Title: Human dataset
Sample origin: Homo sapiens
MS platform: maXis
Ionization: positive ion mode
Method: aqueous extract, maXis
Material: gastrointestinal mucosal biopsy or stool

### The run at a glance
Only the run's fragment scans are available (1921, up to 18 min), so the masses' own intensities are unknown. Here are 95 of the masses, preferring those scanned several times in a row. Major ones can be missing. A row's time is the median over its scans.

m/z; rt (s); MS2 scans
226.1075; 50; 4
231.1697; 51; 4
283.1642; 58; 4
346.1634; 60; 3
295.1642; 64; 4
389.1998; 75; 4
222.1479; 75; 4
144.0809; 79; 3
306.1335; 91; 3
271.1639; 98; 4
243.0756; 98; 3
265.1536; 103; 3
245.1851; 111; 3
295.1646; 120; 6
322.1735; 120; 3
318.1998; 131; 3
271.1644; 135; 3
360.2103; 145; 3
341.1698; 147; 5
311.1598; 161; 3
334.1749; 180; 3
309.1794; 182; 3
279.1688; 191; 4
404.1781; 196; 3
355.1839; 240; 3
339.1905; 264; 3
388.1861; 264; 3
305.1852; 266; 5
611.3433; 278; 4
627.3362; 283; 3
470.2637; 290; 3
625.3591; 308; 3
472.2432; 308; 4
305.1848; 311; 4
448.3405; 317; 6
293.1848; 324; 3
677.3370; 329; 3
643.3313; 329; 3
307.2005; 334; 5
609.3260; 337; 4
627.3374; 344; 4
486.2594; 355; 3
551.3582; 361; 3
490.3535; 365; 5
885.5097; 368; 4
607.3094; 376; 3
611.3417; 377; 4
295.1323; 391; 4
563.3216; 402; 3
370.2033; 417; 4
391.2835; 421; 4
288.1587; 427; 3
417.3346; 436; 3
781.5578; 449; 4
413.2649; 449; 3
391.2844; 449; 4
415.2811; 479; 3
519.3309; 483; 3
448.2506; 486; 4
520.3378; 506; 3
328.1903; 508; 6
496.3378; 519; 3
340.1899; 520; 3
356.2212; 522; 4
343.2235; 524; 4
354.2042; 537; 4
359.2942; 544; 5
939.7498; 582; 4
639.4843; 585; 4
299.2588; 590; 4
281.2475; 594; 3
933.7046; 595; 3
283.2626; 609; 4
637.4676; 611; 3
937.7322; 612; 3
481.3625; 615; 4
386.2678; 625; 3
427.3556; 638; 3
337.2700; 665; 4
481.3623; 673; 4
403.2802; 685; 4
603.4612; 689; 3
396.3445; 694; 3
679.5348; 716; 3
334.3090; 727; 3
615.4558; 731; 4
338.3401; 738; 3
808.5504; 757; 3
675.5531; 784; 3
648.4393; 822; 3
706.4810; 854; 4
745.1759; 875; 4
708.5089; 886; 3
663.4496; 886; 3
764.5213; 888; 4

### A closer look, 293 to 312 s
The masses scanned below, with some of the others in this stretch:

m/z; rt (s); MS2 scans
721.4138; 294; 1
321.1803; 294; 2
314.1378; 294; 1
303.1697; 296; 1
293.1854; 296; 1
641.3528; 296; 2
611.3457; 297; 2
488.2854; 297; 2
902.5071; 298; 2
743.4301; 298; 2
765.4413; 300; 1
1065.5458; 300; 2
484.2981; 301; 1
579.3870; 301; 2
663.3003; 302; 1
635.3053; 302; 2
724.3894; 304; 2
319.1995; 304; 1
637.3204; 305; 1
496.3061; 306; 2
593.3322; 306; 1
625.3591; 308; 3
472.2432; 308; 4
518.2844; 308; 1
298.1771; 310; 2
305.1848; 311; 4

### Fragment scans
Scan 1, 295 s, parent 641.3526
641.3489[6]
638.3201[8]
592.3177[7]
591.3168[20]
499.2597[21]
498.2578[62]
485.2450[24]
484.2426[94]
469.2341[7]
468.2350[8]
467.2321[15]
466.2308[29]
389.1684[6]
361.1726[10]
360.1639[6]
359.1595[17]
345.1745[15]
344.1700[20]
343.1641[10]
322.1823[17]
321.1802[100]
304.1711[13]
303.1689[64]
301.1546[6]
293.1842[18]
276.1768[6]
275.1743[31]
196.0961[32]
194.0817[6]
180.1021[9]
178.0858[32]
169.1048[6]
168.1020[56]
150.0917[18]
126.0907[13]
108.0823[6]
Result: The ion is C34H49N4O8+. This ion alone may not settle the call. Estimated probability 0.92.
Assigned peaks:
- 126.0907 C7H12NO+
- 150.0917 C9H12NO+
- 168.1020 C9H14NO2+
- 178.0858 C10H12NO2+
- 180.1021 C10H14NO2+
- 194.0817 C10H12NO3+
- 196.0961 C10H14NO3+
- 275.1743 C16H23N2O2+
- 293.1842 C16H25N2O3+
- 301.1546 C17H21N2O3+
- 303.1689 C17H23N2O3+
- 321.1802 C17H25N2O4+
- 343.1641 C19H23N2O4+
- 344.1700 C16H26NO7+
- 359.1595 C19H23N2O5+
- 361.1726 C14H25N4O7+
- 467.2321 C27H33NO6+•
- 469.2341 C26H33N2O6+
- 484.2426 C26H34N3O6+
- 498.2578 C27H36N3O6+
- 591.3168 C33H43N4O6+
- 641.3489 precursor

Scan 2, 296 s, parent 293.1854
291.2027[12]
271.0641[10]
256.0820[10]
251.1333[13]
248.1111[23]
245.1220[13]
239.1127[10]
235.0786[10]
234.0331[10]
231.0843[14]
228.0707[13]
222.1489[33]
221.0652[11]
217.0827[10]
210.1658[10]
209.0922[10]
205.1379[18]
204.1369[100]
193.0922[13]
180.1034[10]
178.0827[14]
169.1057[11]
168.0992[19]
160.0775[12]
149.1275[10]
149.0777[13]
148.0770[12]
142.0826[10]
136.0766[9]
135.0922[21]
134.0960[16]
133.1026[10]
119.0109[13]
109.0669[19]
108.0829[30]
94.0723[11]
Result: Ion formula probably C16H25N2O3+.

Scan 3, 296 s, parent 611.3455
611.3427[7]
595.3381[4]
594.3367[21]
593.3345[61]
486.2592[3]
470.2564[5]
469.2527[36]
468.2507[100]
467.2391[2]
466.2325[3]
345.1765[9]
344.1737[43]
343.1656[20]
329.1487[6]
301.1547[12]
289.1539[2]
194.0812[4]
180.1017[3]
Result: Likely formula C33H46N4O7 ([M+H]+, ion C33H47N4O7+). Estimated probability 0.99.
Assigned peaks:
- 301.1547 C17H21N2O3+
- 329.1487 C18H21N2O4+
- 343.1656 C19H23N2O4+
- 593.3345 C33H45N4O6+ (H2O lost)
- 611.3427 precursor
Ranked candidates for C33H46N4O7 [M+H]+:
- CCC1C(C=C2NC(Cc3[nH]c(CC4NC(=O)C(C(C)O)=C4C)c(C)c3CCC(=O)O)=C(CCC(=O)O)C2C)NC(=O)C1C (6%)
- CC=C1C(O)NC(Cc2[nH]c(C=c3[nH]c(=C(O)C4NC(=O)C(C)C4CC)c(C)c3CCC(=O)O)c(CCC(=O)O)c2C)C1C (6%)
- not listed (88%)

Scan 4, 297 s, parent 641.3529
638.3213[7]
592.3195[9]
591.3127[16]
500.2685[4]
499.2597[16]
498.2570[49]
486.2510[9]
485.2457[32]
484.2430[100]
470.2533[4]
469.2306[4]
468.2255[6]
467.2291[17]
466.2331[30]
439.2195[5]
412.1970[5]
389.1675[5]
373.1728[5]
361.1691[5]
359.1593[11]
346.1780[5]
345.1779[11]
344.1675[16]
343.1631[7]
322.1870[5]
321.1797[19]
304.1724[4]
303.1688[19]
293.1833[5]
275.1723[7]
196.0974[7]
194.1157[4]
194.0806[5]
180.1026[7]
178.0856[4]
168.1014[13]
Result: Likely formula C17H24N2O4 ([2M+H]+, ion C34H49N4O8+). This ion alone may not settle the call. Estimated probability 0.73.
Assigned peaks:
- 168.1014 C9H14NO2+
- 178.0856 C10H12NO2+
- 180.1026 C10H14NO2+
- 194.0806 C10H12NO3+
- 196.0974 C10H14NO3+
- 275.1723 C11H23N4O4+
- 303.1688 C17H23N2O3+
- 321.1797 C17H25N2O4+
- 322.1870 C14H28NO7+
- 344.1675 C14H24N4O6+•
- 345.1779 C14H25N4O6+
- 359.1593 C19H23N2O5+
- 373.1728 C15H25N4O7+
- 389.1675 C15H25N4O8+
- 412.1970 C20H30NO8+
- 439.2195 C20H31N4O7+
- 466.2331 C26H32N3O5+
- 467.2291 C25H31N4O5+
- 470.2533 C27H36NO6+
- 484.2430 C26H34N3O6+
- 498.2570 C27H36N3O6+

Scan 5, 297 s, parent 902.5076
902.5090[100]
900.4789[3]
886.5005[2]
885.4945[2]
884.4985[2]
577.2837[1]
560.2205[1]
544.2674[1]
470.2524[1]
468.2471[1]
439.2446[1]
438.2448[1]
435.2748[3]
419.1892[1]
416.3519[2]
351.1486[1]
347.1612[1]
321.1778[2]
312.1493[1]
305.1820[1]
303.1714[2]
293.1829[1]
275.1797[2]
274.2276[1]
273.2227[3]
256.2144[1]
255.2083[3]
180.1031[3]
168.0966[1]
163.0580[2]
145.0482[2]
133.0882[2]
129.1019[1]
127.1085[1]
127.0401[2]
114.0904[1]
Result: Likely formula C45H75NO17 ([M+H]+, ion C45H76NO17+).

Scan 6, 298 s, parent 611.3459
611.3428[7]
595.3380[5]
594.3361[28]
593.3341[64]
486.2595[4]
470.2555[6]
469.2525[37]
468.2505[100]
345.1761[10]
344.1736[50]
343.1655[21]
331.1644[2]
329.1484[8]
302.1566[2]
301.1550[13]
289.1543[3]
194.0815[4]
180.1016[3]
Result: Likely formula C33H46N4O7 ([M+H]+, ion C33H47N4O7+). Estimated probability 0.99.
Assigned peaks:
- 301.1550 C17H21N2O3+
- 329.1484 C18H21N2O4+
- 343.1655 C19H23N2O4+
- 486.2595 C26H36N3O6+
- 593.3341 C33H45N4O6+ (H2O lost)
- 611.3428 precursor
Ranked candidates for C33H46N4O7 [M+H]+:
- CCC1C(C=C2NC(Cc3[nH]c(CC4NC(=O)C(C(C)O)=C4C)c(C)c3CCC(=O)O)=C(CCC(=O)O)C2C)NC(=O)C1C (6%)
- CC=C1C(O)NC(Cc2[nH]c(C=c3[nH]c(=C(O)C4NC(=O)C(C)C4CC)c(C)c3CCC(=O)O)c(CCC(=O)O)c2C)C1C (6%)
- not listed (88%)

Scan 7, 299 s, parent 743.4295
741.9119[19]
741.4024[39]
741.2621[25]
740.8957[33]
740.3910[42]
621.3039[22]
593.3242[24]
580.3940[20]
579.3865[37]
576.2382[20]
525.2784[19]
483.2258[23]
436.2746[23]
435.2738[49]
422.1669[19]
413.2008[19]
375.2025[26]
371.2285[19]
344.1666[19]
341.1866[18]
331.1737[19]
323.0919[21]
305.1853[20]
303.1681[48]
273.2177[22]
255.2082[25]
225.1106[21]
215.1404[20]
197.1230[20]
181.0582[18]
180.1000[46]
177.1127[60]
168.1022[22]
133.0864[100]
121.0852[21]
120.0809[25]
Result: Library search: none. No formula scored well. Low-mass fragments fit 133.0864 C6H13O3+, 121.0852 C5H13O3+, 120.0809 C8H10N+.

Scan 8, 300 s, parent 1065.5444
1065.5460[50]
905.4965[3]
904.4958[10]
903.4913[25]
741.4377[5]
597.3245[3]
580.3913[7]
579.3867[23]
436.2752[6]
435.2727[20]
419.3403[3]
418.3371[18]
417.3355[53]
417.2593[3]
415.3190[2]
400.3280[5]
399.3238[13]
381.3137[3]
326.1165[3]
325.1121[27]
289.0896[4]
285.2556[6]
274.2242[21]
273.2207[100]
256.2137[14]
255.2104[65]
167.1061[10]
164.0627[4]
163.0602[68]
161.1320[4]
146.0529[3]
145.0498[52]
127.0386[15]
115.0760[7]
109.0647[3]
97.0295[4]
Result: The ion is C51H85O23+. Estimated probability 1.00. Likely class: Steroids and steroid derivatives.
Assigned peaks:
- 115.0760 C6H11O2+
- 127.0386 C6H7O3+
- 145.0498 C6H9O4+
- 163.0602 C6H11O5+
- 167.1061 C10H15O2+
- 255.2104 C19H27+
- 273.2207 C19H29O+
- 325.1121 C12H21O10+
- 399.3238 C27H43O2+
- 417.3355 C27H45O3+
- 435.2727 C25H39O6+
- 741.4377 C39H65O13+
- 903.4913 C45H75O18+
- 1065.5460 precursor

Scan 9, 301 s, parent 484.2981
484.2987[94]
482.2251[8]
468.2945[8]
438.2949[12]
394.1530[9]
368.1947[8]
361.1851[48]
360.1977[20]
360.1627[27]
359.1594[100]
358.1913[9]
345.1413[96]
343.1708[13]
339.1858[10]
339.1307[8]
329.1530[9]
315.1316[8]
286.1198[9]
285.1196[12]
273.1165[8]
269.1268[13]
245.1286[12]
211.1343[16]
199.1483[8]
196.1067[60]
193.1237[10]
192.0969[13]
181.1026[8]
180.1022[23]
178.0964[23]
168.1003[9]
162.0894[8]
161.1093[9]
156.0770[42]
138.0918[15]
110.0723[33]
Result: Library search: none. No formula scored well. Precursor loses CH2O2 to 438.2949. Low-mass fragments fit 138.0918 C8H12NO+.

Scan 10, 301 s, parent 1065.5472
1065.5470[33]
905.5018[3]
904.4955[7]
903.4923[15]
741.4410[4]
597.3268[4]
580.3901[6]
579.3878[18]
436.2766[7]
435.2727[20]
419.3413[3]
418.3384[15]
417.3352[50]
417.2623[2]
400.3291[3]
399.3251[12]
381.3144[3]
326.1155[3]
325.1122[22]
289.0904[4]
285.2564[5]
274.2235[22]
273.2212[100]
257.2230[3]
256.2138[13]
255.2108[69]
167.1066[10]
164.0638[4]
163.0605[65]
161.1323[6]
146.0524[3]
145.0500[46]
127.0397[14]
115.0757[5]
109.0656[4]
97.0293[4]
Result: The ion is C51H85O23+. Estimated probability 1.00.
Assigned peaks:
- 115.0757 C6H11O2+
- 127.0397 C6H7O3+
- 145.0500 C6H9O4+
- 161.1323 C12H17+
- 163.0605 C6H11O5+
- 167.1066 C10H15O2+
- 255.2108 C19H27+
- 273.2212 C19H29O+
- 285.2564 C21H33+
- 325.1122 C12H21O10+
- 399.3251 C27H43O2+
- 417.3352 C27H45O3+
- 435.2727 C25H39O6+
- 741.4410 C39H65O13+
- 903.4923 C45H75O18+
- 1065.5470 precursor

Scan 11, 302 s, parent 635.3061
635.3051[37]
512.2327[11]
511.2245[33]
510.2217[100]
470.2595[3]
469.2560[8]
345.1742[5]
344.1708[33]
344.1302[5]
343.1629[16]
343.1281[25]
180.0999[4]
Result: Likely formula C34H42N4O8 ([M+H]+, ion C34H43N4O8+). A better scan would help confirm this. Estimated probability 0.90.
Assigned peaks:
- 343.1281 C18H19N2O5+
- 344.1708 C16H26NO7+
- 510.2217 C27H32N3O7+
- 512.2327 C31H32N2O5+•
- 635.3051 precursor

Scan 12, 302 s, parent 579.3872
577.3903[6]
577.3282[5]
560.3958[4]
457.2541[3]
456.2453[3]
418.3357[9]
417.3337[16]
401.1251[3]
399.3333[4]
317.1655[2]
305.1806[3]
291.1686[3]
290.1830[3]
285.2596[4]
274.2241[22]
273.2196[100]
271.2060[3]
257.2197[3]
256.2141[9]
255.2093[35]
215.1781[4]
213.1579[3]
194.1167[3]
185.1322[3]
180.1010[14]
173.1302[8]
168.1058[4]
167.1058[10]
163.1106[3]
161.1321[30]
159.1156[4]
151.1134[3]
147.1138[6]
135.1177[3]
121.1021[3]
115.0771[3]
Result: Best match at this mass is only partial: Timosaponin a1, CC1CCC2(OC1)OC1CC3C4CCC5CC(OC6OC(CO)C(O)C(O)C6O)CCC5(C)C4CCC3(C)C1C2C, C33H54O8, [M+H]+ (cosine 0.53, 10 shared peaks). No formula scored well. Precursor loses C6H10O5 to 417.3337. Low-mass fragments fit 161.1321 C12H17+.

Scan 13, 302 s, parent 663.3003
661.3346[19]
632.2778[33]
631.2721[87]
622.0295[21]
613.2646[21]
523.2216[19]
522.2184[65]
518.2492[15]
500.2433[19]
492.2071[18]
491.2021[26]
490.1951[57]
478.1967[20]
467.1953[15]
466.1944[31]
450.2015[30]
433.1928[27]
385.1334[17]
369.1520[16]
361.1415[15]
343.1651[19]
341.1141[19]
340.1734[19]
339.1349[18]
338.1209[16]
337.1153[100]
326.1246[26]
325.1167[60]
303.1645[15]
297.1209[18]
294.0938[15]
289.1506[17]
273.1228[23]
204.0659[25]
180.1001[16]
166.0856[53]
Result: Likely formula C35H42N4O9 ([M+H]+, ion C35H43N4O9+). Estimated probability 0.93. Likely class: Tetrapyrroles and derivatives.
Assigned peaks:
- 166.0856 C9H12NO2+
- 204.0659 C11H10NO3+
- 273.1228 C15H17N2O3+
- 289.1506 C11H21N4O5+
- 294.0938 C9H16N3O8+
- 303.1645 C12H23N4O5+
- 325.1167 C18H17N2O4+
- 326.1246 C15H20NO7+
- 337.1153 C14H17N4O6+
- 339.1349 C19H19N2O4+
- 341.1141 C18H17N2O5+
- 343.1651 C19H23N2O4+
- 385.1334 C15H21N4O8+
- 433.1928 C17H29N4O9+
- 450.2015 C25H28N3O5+
- 478.1967 C26H28N3O6+
- 490.1951 C27H28N3O6+
- 491.2021 C24H31N2O9+
- 492.2071 C24H32N2O9+•
- 500.2433 C31H34NO5+
- 518.2492 C26H36N3O8+
- 613.2646 C34H37N4O7+
Ranked candidates for C35H42N4O9 [M+H]+:
- COC(=O)C1C(=O)c2c([nH]c(Cc3[nH]c(C=O)c(C)c3CCO)c2C)C1c1[nH]c(CC2NC(=O)C(CCO)=C2C)c(C)c1CCC(=O)O (in silico) (22%)
- not listed (78%)

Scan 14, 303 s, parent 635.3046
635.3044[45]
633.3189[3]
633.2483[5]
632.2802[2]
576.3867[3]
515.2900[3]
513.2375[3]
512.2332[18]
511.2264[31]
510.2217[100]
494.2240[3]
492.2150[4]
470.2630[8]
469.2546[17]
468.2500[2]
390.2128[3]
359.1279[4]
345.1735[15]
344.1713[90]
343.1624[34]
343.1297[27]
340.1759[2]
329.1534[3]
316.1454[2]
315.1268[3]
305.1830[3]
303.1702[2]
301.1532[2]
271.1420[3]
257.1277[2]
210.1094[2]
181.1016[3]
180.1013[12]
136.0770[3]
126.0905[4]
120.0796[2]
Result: Likely formula C34H42N4O8 ([M+H]+, ion C34H43N4O8+). Estimated probability 0.95.
Assigned peaks:
- 126.0905 C7H12NO+
- 180.1013 C10H14NO2+
- 343.1297 C18H19N2O5+
- 344.1713 C16H26NO7+
- 469.2546 C23H37N2O8+
- 470.2630 C26H36N3O5+
- 510.2217 C27H32N3O7+
- 512.2332 C31H32N2O5+•
- 635.3044 precursor

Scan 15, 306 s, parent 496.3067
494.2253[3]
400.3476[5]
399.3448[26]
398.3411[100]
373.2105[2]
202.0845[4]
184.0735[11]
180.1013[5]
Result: Ion formula probably C27H46NO5S+. Estimated probability 0.52. Likely class: Steroids and steroid derivatives.
Assigned peaks:
- 180.1013 C10H14NO2+
- 398.3411 C27H44NO+ (H2O4S lost)

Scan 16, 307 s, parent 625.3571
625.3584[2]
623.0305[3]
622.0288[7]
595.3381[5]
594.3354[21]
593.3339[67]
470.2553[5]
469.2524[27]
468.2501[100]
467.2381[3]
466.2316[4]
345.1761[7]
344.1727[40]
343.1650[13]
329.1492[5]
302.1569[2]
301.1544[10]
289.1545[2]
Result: Likely formula C34H48N4O7 ([M+H]+, ion C34H49N4O7+). Estimated probability 0.94.
Assigned peaks:
- 301.1544 C17H21N2O3+
- 329.1492 C18H21N2O4+
- 343.1650 C19H23N2O4+
- 344.1727 C19H24N2O4+•
- 466.2316 C26H32N3O5+
- 468.2501 C26H34N3O5+
- 593.3339 C33H45N4O6+ (CH4O lost)
- 625.3584 precursor

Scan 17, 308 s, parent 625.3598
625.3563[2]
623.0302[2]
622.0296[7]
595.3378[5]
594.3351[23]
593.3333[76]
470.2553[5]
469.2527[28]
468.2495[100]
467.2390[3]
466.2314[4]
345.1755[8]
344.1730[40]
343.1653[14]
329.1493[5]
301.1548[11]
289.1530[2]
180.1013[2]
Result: Likely formula C34H48N4O7 ([M+H]+, ion C34H49N4O7+). Estimated probability 0.94.
Assigned peaks:
- 301.1548 C17H21N2O3+
- 329.1493 C18H21N2O4+
- 343.1653 C19H23N2O4+
- 344.1730 C19H24N2O4+•
- 468.2495 C26H34N3O5+
- 593.3333 C33H45N4O6+ (CH4O lost)
- 625.3563 precursor

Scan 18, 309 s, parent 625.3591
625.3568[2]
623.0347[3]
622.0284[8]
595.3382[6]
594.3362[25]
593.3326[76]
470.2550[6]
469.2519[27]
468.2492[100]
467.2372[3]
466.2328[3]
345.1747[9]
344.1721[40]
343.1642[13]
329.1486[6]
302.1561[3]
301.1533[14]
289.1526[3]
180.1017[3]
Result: Likely formula C34H48N4O7 ([M+H]+, ion C34H49N4O7+). Estimated probability 0.94.
Assigned peaks:
- 301.1533 C17H21N2O3+
- 329.1486 C18H21N2O4+
- 343.1642 C19H23N2O4+
- 344.1721 C16H26NO7+
- 468.2492 C26H34N3O5+
- 593.3326 C33H45N4O6+ (CH4O lost)
- 625.3568 precursor

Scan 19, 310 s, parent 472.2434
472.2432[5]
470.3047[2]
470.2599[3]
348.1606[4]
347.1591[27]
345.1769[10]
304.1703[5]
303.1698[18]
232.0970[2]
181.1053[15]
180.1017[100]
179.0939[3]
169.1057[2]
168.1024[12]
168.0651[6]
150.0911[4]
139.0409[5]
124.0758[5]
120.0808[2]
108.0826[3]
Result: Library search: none. Formula candidates: C25H34N3O6+, score 0.26.

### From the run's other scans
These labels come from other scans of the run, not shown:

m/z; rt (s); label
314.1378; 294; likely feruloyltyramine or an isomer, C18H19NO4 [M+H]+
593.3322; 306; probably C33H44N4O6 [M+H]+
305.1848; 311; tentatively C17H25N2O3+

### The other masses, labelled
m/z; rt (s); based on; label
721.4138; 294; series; likely a PEG-type polymer or detergent, one of a series 44.026 Da apart in neutral mass
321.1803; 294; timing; probably [M+H]+ of the molecule that gives 641.3528 (C17H24N2O4)
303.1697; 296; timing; probably [M+H-H2O]+ of the molecule that gives 641.3528 (C17H24N2O4)
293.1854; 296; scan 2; tentatively C16H25N2O3+
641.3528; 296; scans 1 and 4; probably C17H24N2O4 [2M+H]+
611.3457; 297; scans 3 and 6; probably C33H46N4O7 [M+H]+
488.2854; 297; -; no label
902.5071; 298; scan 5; probably C45H75NO17 [M+H]+
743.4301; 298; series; likely a PEG-type polymer or detergent, one of a series 44.026 Da apart in neutral mass
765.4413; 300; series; likely a PEG-type polymer or detergent, one of a series 44.026 Da apart in neutral mass
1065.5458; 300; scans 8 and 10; C51H85O23+
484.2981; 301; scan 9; no label
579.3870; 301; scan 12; no label
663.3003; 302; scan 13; probably C35H42N4O9 [M+H]+
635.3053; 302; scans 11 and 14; probably C34H42N4O8 [M+H]+
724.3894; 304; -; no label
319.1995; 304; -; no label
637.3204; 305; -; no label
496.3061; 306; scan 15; tentatively C27H46NO5S+
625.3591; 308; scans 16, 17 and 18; probably C34H48N4O7 [M+H]+
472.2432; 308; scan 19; no label
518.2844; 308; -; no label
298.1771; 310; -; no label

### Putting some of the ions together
- At 296 s, 3 masses probably come from one molecule, C17H24N2O4: 641.3528 [2M+H]+, 321.1803 [M+H]+ and 303.1697 [M+H-H2O]+.